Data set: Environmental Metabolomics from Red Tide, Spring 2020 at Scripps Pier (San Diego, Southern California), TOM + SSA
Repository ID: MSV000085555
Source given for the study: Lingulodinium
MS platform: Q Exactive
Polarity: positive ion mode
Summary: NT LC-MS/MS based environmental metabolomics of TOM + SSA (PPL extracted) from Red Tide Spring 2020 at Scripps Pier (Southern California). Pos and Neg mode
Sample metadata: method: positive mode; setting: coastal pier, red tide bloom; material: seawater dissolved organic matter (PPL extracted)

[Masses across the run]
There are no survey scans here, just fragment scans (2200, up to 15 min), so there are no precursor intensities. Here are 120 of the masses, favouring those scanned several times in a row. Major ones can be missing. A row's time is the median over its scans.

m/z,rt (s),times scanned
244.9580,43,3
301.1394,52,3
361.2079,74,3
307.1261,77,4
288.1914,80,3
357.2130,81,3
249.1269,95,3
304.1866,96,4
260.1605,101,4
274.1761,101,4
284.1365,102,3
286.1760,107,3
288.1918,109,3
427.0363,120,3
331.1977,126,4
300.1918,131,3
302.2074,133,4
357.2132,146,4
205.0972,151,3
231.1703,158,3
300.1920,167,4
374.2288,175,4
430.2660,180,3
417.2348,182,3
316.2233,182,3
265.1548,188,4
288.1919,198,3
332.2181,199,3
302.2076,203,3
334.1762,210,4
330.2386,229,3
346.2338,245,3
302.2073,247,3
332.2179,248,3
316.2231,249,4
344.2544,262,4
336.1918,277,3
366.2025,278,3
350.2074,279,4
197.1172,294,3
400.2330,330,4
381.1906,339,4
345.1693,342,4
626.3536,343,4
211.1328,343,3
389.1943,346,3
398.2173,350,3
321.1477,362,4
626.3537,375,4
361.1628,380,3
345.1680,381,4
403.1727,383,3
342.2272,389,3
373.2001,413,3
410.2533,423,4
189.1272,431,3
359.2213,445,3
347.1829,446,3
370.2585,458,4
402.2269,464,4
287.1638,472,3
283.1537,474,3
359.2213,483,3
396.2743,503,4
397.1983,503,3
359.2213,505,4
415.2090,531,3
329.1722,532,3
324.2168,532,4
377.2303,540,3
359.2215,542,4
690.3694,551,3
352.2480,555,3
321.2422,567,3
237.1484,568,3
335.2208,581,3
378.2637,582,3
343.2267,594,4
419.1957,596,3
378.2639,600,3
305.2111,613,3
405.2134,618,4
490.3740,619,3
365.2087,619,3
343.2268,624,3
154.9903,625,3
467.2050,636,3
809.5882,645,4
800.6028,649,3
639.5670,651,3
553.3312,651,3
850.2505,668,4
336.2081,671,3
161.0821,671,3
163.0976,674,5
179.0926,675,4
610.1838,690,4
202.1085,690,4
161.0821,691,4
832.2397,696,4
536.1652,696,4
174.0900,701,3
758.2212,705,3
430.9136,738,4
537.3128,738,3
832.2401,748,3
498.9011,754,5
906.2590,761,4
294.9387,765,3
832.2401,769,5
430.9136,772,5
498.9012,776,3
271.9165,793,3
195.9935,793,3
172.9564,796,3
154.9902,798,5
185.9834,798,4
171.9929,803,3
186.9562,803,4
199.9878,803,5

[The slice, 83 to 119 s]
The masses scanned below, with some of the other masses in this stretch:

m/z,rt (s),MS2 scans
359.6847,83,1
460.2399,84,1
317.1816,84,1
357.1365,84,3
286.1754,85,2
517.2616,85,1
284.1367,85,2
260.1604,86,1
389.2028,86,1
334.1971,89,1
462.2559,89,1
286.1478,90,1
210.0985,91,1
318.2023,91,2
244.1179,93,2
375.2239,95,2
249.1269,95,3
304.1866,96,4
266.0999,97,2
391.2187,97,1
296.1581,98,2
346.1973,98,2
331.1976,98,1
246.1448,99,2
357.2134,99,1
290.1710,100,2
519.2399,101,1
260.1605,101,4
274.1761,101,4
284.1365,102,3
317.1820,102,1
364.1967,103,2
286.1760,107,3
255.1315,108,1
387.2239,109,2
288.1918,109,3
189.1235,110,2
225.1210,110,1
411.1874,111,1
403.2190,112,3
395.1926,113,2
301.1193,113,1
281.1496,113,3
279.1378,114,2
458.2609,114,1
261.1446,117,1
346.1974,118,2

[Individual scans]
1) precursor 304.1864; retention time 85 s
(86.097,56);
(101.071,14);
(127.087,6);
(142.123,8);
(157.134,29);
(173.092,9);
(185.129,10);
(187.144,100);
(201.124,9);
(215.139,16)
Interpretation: Likely formula C13H25N3O5 ([M+H]+, ion C13H26N3O5+). Likely class: Polypeptides.
Assigned peaks:
215.139 C10H19N2O3+ (C3H7NO2 lost)
201.124 C9H17N2O3+
187.144 C9H19N2O2+
185.129 C9H17N2O2+
173.092 C7H13N2O3+
157.134 C8H17N2O+
142.123 C8H16NO+
127.087 C6H11N2O+
101.071 C4H9N2O+
86.097 C5H12N+
Ranked candidates for C13H25N3O5 [M+H]+:
Leu-Ala-Thr, CC(C)CC(N)C(=O)NC(C)C(=O)NC(C(=O)O)C(C)O, p=0.11
none of these, p=0.89

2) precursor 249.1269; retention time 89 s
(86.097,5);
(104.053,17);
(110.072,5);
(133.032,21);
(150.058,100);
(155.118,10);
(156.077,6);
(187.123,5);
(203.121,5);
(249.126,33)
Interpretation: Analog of Glycyl-dl-methionine (CSCCC(NC(=O)CN)C(=O)O); mass difference +42.0470, +C3H6. So [M+H]+ of C10H20N2O3S. The link is tentative.
Assigned peaks:
249.126 C10H21N2O3S+ precursor
203.121 C9H19N2OS+ (CH2O2 lost)
155.118 C8H15N2O+ (C2H6O2S lost)
150.058 C5H12NO2S+ (C5H9NO lost)
133.032 C5H9O2S+
104.053 C4H10NS+
86.097 C5H12N+

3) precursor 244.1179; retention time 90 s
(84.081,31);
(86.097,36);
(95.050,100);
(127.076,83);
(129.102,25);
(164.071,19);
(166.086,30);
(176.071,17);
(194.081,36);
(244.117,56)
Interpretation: Ion formula C11H18NO5+; adduct and structure open.
Assigned peaks:
244.117 C11H18NO5+ precursor
194.081 C10H12NO3+
176.071 C10H10NO2+
166.086 C9H12NO2+ (C2H6O3 lost)
164.071 C9H10NO2+
127.076 C7H11O2+
95.050 C6H7O+
86.097 C5H12N+
84.081 C5H10N+

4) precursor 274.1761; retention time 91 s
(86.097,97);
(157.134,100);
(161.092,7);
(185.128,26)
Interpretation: Likely formula C12H23N3O4 ([M+H]+, ion C12H24N3O4+). Likely class: Polypeptides.
Assigned peaks:
185.128 C9H17N2O2+ (C3H7NO2 lost)
161.092 C6H13N2O3+
157.134 C8H17N2O+
86.097 C5H12N+
Ranked candidates for C12H23N3O4 [M+H]+:
Ile-Ala-Ala, CCC(C)C(N)C(=O)NC(C)C(=O)NC(C)C(=O)O, p=0.13
Leu-Ala-Ala, CC(C)CC(N)C(=O)NC(C)C(=O)NC(C)C(=O)O, p=0.07
Ala-Ile-Ala, CCC(C)C(NC(=O)C(C)N)C(=O)NC(C)C(=O)O, p=0.05
Ala-Leu-Ala, CC(C)CC(NC(=O)C(C)N)C(=O)NC(C)C(=O)O, p=0.03
none of these, p=0.72

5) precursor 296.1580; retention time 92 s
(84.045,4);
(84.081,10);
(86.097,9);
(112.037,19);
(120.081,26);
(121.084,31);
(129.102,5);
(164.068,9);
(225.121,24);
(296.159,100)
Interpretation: Comes out with scan 4, and the two masses fit one molecule, C12H23N3O4, as [M+H]+ there and [M+Na]+ here. The ion is then C12H23N3NaO4+.
Assigned peaks:
296.159 C12H23N3NaO4+ precursor
225.121 C9H18N2NaO3+ (C3H5NO lost)
164.068 C7H11NNaO2+
129.102 C6H13N2O+
120.081 C8H10N+
112.037 C3H7NNaO2+
86.097 C5H12N+
84.081 C5H10N+
84.045 C4H6NO+

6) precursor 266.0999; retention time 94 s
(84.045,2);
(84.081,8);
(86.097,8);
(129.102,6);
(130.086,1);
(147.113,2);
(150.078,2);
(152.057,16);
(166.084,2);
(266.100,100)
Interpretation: Low-mass fragments fit 150.078 C6H8N5+, 147.113 C6H15N2O2+, 130.086 C6H12NO2+, 129.102 C6H13N2O+, 84.081 C5H10N+. Often a marker: 84.081 (lysine or pipecolate immonium); isomers are possible.

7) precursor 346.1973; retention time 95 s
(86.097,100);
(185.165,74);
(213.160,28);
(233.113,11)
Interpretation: Likely formula C15H27N3O6 ([M+H]+, ion C15H28N3O6+). Likely class: Polypeptides.
Assigned peaks:
233.113 C9H17N2O5+
213.160 C11H21N2O2+
185.165 C10H21N2O+
86.097 C5H12N+

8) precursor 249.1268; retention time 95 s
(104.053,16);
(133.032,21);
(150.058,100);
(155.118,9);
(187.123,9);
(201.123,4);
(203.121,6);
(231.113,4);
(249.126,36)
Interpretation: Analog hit: Met-C4:0 | CCCC(=O)NC(CCSC)C(=O)O | [M+H]+ | delta +29.0265 | +CH3N. Ion C10H21N2O3S+, neutral C10H20N2O3S. The formula is firmer than the structure.
Assigned peaks:
249.126 C10H21N2O3S+ precursor
203.121 C9H19N2OS+ (CH2O2 lost)
201.123 C9H17N2O3+ (CH4S lost)
155.118 C8H15N2O+ (C2H6O2S lost)
150.058 C5H12NO2S+ (C5H9NO lost)
133.032 C5H9O2S+
104.053 C4H10NS+

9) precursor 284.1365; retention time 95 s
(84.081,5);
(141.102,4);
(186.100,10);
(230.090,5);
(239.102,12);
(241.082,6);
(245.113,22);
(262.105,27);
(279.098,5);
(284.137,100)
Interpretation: Low-mass fragments fit 141.102 C7H13N2O+.

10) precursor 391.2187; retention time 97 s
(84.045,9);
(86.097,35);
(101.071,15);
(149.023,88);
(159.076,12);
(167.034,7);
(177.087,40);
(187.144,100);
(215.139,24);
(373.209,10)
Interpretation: Likely formula C16H30N4O7 ([M+H]+, ion C16H31N4O7+). Likely class: Polypeptides.
Assigned peaks:
373.209 C16H29N4O6+ (H2O lost)
215.139 C10H19N2O3+
187.144 C9H19N2O2+
177.087 C6H13N2O4+
167.034 C8H7O4+
159.076 C6H11N2O3+
149.023 C8H5O3+
101.071 C4H9N2O+
86.097 C5H12N+
84.045 C4H6NO+

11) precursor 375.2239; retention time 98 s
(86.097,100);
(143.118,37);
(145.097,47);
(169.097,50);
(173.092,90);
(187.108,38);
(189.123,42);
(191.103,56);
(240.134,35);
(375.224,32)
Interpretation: Ion formula probably C16H31N4O6+.
Assigned peaks:
375.224 C16H31N4O6+ precursor
240.134 C11H18N3O3+
191.103 C7H15N2O4+
189.123 C8H17N2O3+
187.108 C8H15N2O3+
173.092 C7H13N2O3+
169.097 C8H13N2O2+
145.097 C6H13N2O2+
143.118 C7H15N2O+
86.097 C5H12N+

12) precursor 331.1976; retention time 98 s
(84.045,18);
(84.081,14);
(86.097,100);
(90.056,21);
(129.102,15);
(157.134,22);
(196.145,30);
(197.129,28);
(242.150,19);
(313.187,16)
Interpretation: Likely formula C14H26N4O5 ([M+H]+, ion C14H27N4O5+).
Assigned peaks:
313.187 C14H25N4O4+ (H2O lost)
242.150 C11H20N3O3+ (C3H7NO2 lost)
197.129 C10H17N2O2+
196.145 C10H18N3O+
157.134 C8H17N2O+
129.102 C6H13N2O+
90.056 C3H8NO2+
86.097 C5H12N+
84.081 C5H10N+
84.045 C4H6NO+

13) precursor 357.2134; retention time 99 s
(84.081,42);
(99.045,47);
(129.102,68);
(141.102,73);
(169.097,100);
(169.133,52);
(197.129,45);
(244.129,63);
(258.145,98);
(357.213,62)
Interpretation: Likely formula C16H28N4O5 ([M+H]+, ion C16H29N4O5+). Likely class: Polypeptides.
Assigned peaks:
357.213 C16H29N4O5+ precursor
258.145 C11H20N3O4+ (C5H9NO lost)
244.129 C10H18N3O4+
197.129 C10H17N2O2+
169.133 C9H17N2O+
169.097 C8H13N2O2+
141.102 C7H13N2O+
129.102 C6H13N2O+
99.045 C5H7O2+
84.081 C5H10N+

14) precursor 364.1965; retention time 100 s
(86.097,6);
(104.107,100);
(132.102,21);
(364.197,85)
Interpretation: Ranked ion formulas (unconfirmed): C16H30NO8+ 0.66. Low-mass fragments fit 132.102 C6H14NO2+, 104.107 C5H14NO+. Often a marker: 104.107 (choline); isomers are possible.

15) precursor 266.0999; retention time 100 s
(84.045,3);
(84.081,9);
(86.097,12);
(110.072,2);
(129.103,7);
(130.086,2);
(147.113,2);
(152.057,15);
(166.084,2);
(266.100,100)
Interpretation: Ion formula probably C11H17NNaO5+. This ion alone may not settle the call.
Assigned peaks:
266.100 C11H17NNaO5+ precursor
166.084 C7H13NNaO2+
130.086 C6H12NO2+
86.097 C5H12N+
84.081 C5H10N+
84.045 C4H6NO+

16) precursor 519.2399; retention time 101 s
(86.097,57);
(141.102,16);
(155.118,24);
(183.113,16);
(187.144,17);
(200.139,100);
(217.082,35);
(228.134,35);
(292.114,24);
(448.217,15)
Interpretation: Ranked ion formulas (unconfirmed): C20H35N6O10+ 0.09. Low-mass fragments fit 155.118 C8H15N2O+, 141.102 C7H13N2O+, 86.097 C5H12N+. Often a marker: 86.097 (leucine or isoleucine immonium); isomers are possible.

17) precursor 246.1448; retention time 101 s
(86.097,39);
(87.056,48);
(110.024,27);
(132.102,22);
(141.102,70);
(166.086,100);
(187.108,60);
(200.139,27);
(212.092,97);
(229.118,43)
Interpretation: Tentatively Asn-Leu, CC(C)CC(NC(=O)C(N)CC(N)=O)C(=O)O or a related isomer (C10H19N3O4, [M+H]+). Likely class: Carboxylic acids and derivatives.
Assigned peaks:
229.118 C10H17N2O4+ (NH3 lost)
200.139 C9H18N3O2+ (CH2O2 lost)
187.108 C8H15N2O3+ (C2H5NO lost)
166.086 C9H12NO2+
141.102 C7H13N2O+
132.102 C6H14NO2+
110.024 C5H4NO2+
87.056 C3H7N2O+
86.097 C5H12N+
Ranked candidates for C10H19N3O4 [M+H]+:
Asn-Leu, CC(C)CC(NC(=O)C(N)CC(N)=O)C(=O)O, p=0.40
Asparaginyl-Isoleucine, CCC(C)C(NC(=O)C(N)CC(N)=O)C(=O)O, p=0.05
none of these, p=0.55

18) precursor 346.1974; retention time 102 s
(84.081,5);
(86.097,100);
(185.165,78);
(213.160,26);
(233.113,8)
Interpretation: Likely formula C15H27N3O6 ([M+H]+, ion C15H28N3O6+). Likely class: Polypeptides.
Assigned peaks:
233.113 C9H17N2O5+
213.160 C11H21N2O2+
185.165 C10H21N2O+
86.097 C5H12N+
84.081 C5H10N+

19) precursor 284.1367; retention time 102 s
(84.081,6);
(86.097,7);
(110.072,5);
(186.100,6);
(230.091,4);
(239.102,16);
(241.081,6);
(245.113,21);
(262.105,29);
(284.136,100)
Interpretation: Low-mass fragments fit 110.072 C5H8N3+. Often a marker: 110.072 (histidine immonium); isomers are possible.

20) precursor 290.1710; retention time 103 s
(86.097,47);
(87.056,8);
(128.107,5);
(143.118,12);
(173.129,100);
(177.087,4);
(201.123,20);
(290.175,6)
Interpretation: Likely formula C12H23N3O5 ([M+H]+, ion C12H24N3O5+). Likely class: Carboxylic acids and derivatives.
Assigned peaks:
201.123 C9H17N2O3+ (C3H7NO2 lost)
177.087 C6H13N2O4+
173.129 C8H17N2O2+
143.118 C7H15N2O+
128.107 C7H14NO+
87.056 C3H7N2O+
86.097 C5H12N+
Ranked candidates for C12H23N3O5 [M+H]+:
Leu-Ser-Ala, CC(C)CC(N)C(=O)NC(CO)C(=O)NC(C)C(=O)O, p=0.08
Ser-Leu-Ala, CC(C)CC(NC(=O)C(N)CO)C(=O)NC(C)C(=O)O, p=0.07
Gly-Leu-Thr, CC(C)CC(NC(=O)CN)C(=O)NC(C(=O)O)C(C)O, p=0.06
none of these, p=0.79

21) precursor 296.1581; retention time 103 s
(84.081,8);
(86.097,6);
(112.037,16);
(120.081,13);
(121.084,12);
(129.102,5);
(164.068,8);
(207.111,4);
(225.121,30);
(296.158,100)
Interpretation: This mass peaks at the same time as that of scan 4, and together they fit one molecule, C12H23N3O4, as [M+H]+ there and [M+Na]+ here. The ion is then C12H23N3NaO4+.
Assigned peaks:
296.158 C12H23N3NaO4+ precursor
225.121 C9H18N2NaO3+ (C3H5NO lost)
207.111 C9H16N2NaO2+ (C3H7NO2 lost)
164.068 C7H11NNaO2+
129.102 C6H13N2O+
120.081 C8H10N+
112.037 C3H7NNaO2+
86.097 C5H12N+
84.081 C5H10N+

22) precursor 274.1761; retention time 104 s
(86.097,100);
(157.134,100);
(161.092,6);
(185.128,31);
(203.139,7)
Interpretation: Likely formula C12H23N3O4 ([M+H]+, ion C12H24N3O4+). Likely class: Polypeptides.
Assigned peaks:
203.139 C9H19N2O3+ (C3H5NO lost)
185.128 C9H17N2O2+ (C3H7NO2 lost)
161.092 C6H13N2O3+
157.134 C8H17N2O+
86.097 C5H12N+
Ranked candidates for C12H23N3O4 [M+H]+:
Ile-Ala-Ala, CCC(C)C(N)C(=O)NC(C)C(=O)NC(C)C(=O)O, p=0.13
Leu-Ala-Ala, CC(C)CC(N)C(=O)NC(C)C(=O)NC(C)C(=O)O, p=0.07
Ala-Ile-Ala, CCC(C)C(NC(=O)C(C)N)C(=O)NC(C)C(=O)O, p=0.05
Ala-Leu-Ala, CC(C)CC(NC(=O)C(C)N)C(=O)NC(C)C(=O)O, p=0.03
none of these, p=0.72

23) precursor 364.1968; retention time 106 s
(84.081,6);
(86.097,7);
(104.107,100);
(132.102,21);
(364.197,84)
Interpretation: Ranked ion formulas (unconfirmed): C16H30NO8+ 0.53. Low-mass fragments fit 132.102 C6H14NO2+, 104.107 C5H14NO+. Often a marker: 104.107 (choline); isomers are possible.

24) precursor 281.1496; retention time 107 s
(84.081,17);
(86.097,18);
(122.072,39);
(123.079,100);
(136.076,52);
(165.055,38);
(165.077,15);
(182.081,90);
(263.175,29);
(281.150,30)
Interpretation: Likely formula C14H20N2O4 ([M+H]+, ion C14H21N2O4+). Likely class: Carboxylic acids and derivatives.
Assigned peaks:
281.150 C14H21N2O4+ precursor
182.081 C9H12NO3+ (C5H9NO lost)
165.055 C9H9O3+
136.076 C8H10NO+
86.097 C5H12N+
84.081 C5H10N+
Ranked candidates for C14H20N2O4 [M+H]+:
2-(5-aminopentanoylamino)-3-(4-hydroxyphenyl)propanoic acid, NCCCCC(=O)NC(Cc1ccc(O)cc1)C(=O)O, p=0.07
Val-Tyr, CC(C)C(N)C(=O)NC(Cc1ccc(O)cc1)C(=O)O, p=0.06
none of these, p=0.87

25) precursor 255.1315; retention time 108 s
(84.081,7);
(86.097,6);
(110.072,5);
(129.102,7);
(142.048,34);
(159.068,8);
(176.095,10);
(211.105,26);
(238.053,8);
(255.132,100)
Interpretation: Ion formula C10H20N2NaO4+; adduct and structure open. This ion alone may not settle the call.
Assigned peaks:
255.132 C10H20N2NaO4+ precursor
211.105 C8H16N2NaO3+ (C2H4O lost)
142.048 C4H9NNaO3+
129.102 C6H13N2O+
86.097 C5H12N+
84.081 C5H10N+

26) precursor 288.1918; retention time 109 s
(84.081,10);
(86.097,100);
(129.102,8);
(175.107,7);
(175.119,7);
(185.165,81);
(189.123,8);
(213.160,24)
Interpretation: Likely formula C13H25N3O4 ([M+H]+, ion C13H26N3O4+). Likely class: Polypeptides.
Assigned peaks:
213.160 C11H21N2O2+ (C2H5NO2 lost)
189.123 C8H17N2O3+ (C5H9NO lost)
185.165 C10H21N2O+
175.107 C7H15N2O3+
129.102 C6H13N2O+
86.097 C5H12N+
84.081 C5H10N+

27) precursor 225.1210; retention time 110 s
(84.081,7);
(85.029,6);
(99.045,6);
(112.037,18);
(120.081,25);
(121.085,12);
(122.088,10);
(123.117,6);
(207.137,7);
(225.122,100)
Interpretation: Likely formula C9H18N2O3 ([M+Na]+, ion C9H18N2NaO3+). This scan alone may not settle the call.
Assigned peaks:
225.122 C9H18N2NaO3+ precursor
123.117 C9H15+
120.081 C8H10N+
112.037 C3H7NNaO2+
99.045 C5H7O2+
85.029 C4H5O2+
84.081 C5H10N+

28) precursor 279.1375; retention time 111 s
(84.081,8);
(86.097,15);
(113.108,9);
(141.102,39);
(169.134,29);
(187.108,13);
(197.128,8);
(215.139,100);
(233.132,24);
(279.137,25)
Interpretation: Likely formula C11H22N2O4S ([M+H]+, ion C11H23N2O4S+). Likely class: Carboxylic acids and derivatives.
Assigned peaks:
279.137 C11H23N2O4S+ precursor
233.132 C10H21N2O2S+ (CH2O2 lost)
215.139 C10H19N2O3+ (CH4OS lost)
197.128 C10H17N2O2+
187.108 C8H15N2O3+ (C3H8OS lost)
169.134 C9H17N2O+
141.102 C7H13N2O+
113.108 C6H13N2+
86.097 C5H12N+
84.081 C5H10N+

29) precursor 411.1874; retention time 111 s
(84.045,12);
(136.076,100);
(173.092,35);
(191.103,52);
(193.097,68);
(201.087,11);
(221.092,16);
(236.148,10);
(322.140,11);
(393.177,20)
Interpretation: Likely formula C18H26N4O7 ([M+H]+, ion C18H27N4O7+). Likely class: Polypeptides.
Assigned peaks:
393.177 C18H25N4O6+ (H2O lost)
322.140 C15H20N3O5+ (C3H7NO2 lost)
221.092 C11H13N2O3+
201.087 C8H13N2O4+
193.097 C10H13N2O2+
191.103 C7H15N2O4+
173.092 C7H13N2O3+
136.076 C8H10NO+
84.045 C4H6NO+
Ranked candidates for C18H26N4O7 [M+H]+:
CC(NC(=O)C(NC(=O)C(Cc1ccc(O)cc1)NC(=O)CN)C(C)O)C(=O)O (in silico), p=0.19
CC(NC(=O)C(Cc1ccc(O)cc1)NC(=O)CN)C(=O)NC(C(=O)O)C(C)O (in silico), p=0.03
none of these, p=0.78

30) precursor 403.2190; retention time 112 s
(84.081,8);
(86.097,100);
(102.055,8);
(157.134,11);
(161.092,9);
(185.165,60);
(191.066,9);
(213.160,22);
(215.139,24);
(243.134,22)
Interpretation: Likely formula C17H30N4O7 ([M+H]+, ion C17H31N4O7+). Likely class: Polypeptides.
Assigned peaks:
243.134 C11H19N2O4+
215.139 C10H19N2O3+
213.160 C11H21N2O2+
191.066 C6H11N2O5+
185.165 C10H21N2O+
161.092 C6H13N2O3+
157.134 C8H17N2O+
102.055 C4H8NO2+
86.097 C5H12N+
84.081 C5H10N+

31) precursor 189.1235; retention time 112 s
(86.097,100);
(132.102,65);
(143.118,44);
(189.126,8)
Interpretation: Likely formula C8H16N2O3 ([M+H]+, ion C8H17N2O3+). Likely class: Carboxylic acids and derivatives.
Assigned peaks:
143.118 C7H15N2O+ (CH2O2 lost)
132.102 C6H14NO2+ (C2H3NO lost)
86.097 C5H12N+
Ranked candidates for C8H16N2O3 [M+H]+:
Gly-Ile, CCC(C)C(NC(=O)CN)C(=O)O, p=0.16
Gly-Leu, CC(C)CC(NC(=O)CN)C(=O)O, p=0.12
none of these, p=0.72

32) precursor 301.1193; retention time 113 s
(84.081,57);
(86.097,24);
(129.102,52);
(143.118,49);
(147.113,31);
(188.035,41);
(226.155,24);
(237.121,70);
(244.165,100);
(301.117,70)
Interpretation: Elutes with scan 28, and together they fit one molecule, C11H22N2O4S, as [M+H]+ there and [M+Na]+ here. Without that clue: Low-mass fragments fit 147.113 C6H15N2O2+, 143.118 C7H15N2O+, 129.102 C6H13N2O+, 86.097 C5H12N+, 84.081 C5H10N+. Often a marker: 86.097 (leucine or isoleucine immonium), 84.081 (lysine or pipecolate immonium); isomers are possible.

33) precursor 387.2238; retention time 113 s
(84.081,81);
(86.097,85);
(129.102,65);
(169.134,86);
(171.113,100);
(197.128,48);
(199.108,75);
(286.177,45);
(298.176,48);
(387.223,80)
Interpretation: Likely formula C17H30N4O6 ([M+H]+, ion C17H31N4O6+).
Assigned peaks:
387.223 C17H31N4O6+ precursor
298.176 C14H24N3O4+ (C3H7NO2 lost)
286.177 C13H24N3O4+
199.108 C9H15N2O3+
197.128 C10H17N2O2+
171.113 C8H15N2O2+
169.134 C9H17N2O+
129.102 C6H13N2O+
86.097 C5H12N+
84.081 C5H10N+

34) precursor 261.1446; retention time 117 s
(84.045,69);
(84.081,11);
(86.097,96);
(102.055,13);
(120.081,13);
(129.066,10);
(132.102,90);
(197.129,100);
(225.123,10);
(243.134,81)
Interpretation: Likely formula C11H20N2O5 ([M+H]+, ion C11H21N2O5+). Likely class: Carboxylic acids and derivatives.
Assigned peaks:
243.134 C11H19N2O4+ (H2O lost)
225.123 C11H17N2O3+ (2 H2O lost)
197.129 C10H17N2O2+ (CH2O2 + H2O lost)
132.102 C6H14NO2+
129.066 C5H9N2O2+
120.081 C8H10N+
102.055 C4H8NO2+
86.097 C5H12N+
84.081 C5H10N+
84.045 C4H6NO+
Ranked candidates for C11H20N2O5 [M+H]+:
Glu-Leu, CC(C)CC(NC(=O)C(N)CCC(=O)O)C(=O)O, p=0.50
glutamylisoleucine, CCC(C)C(NC(=O)C(N)CCC(=O)O)C(=O)O, p=0.04
none of these, p=0.46

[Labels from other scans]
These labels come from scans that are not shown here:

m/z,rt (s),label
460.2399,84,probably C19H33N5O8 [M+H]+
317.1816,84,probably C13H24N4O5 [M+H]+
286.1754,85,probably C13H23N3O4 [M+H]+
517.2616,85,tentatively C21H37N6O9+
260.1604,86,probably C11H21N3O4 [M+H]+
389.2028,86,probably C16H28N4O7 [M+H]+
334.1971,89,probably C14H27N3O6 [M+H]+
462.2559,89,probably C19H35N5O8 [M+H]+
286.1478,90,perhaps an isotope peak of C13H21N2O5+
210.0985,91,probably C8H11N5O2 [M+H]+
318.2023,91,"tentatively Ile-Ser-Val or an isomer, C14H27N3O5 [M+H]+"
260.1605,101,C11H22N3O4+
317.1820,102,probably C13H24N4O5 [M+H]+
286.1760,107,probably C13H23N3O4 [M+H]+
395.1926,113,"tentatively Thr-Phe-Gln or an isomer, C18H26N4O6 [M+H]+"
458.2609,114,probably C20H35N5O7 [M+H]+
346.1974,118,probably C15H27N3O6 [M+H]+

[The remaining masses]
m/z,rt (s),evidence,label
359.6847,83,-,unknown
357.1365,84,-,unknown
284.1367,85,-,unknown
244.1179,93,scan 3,C11H18NO5+
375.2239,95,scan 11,tentatively C16H31N4O6+
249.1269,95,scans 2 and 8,probably C10H20N2O3S [M+H]+
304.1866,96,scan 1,probably C13H25N3O5 [M+H]+
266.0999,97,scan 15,tentatively C11H17NNaO5+
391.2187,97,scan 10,probably C16H30N4O7 [M+H]+
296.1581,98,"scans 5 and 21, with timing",probably [M+Na]+ of the molecule that gives 274.1761 (C12H23N3O4)
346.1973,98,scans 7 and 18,probably C15H27N3O6 [M+H]+
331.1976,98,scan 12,probably C14H26N4O5 [M+H]+
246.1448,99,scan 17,"tentatively Asn-Leu or an isomer, C10H19N3O4 [M+H]+"
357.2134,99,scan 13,probably C16H28N4O5 [M+H]+
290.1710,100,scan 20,probably C12H23N3O5 [M+H]+
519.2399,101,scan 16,unknown
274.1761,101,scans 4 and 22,probably C12H23N3O4 [M+H]+
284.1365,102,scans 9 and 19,unknown
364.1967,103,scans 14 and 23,unknown
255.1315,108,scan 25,probably C10H20N2NaO4+
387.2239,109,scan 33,probably C17H30N4O6 [M+H]+
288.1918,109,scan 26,probably C13H25N3O4 [M+H]+
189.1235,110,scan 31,probably C8H16N2O3 [M+H]+
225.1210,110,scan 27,probably C9H18N2O3 [M+Na]+
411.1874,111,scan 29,probably C18H26N4O7 [M+H]+
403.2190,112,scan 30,probably C17H30N4O7 [M+H]+
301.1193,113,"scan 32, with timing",probably [M+Na]+ of the molecule that gives 279.1378 (C11H22N2O4S)
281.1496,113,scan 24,probably C14H20N2O4 [M+H]+
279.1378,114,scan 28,probably C11H22N2O4S [M+H]+
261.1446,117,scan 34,probably C11H20N2O5 [M+H]+

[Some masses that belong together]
- At 101 s, 2 masses probably come from one molecule, C12H23N3O4: 274.1761 [M+H]+ and 296.1581 [M+Na]+.
- At 114 s, 2 masses probably come from one molecule, C11H22N2O4S: 279.1378 [M+H]+ and 301.1193 [M+Na]+.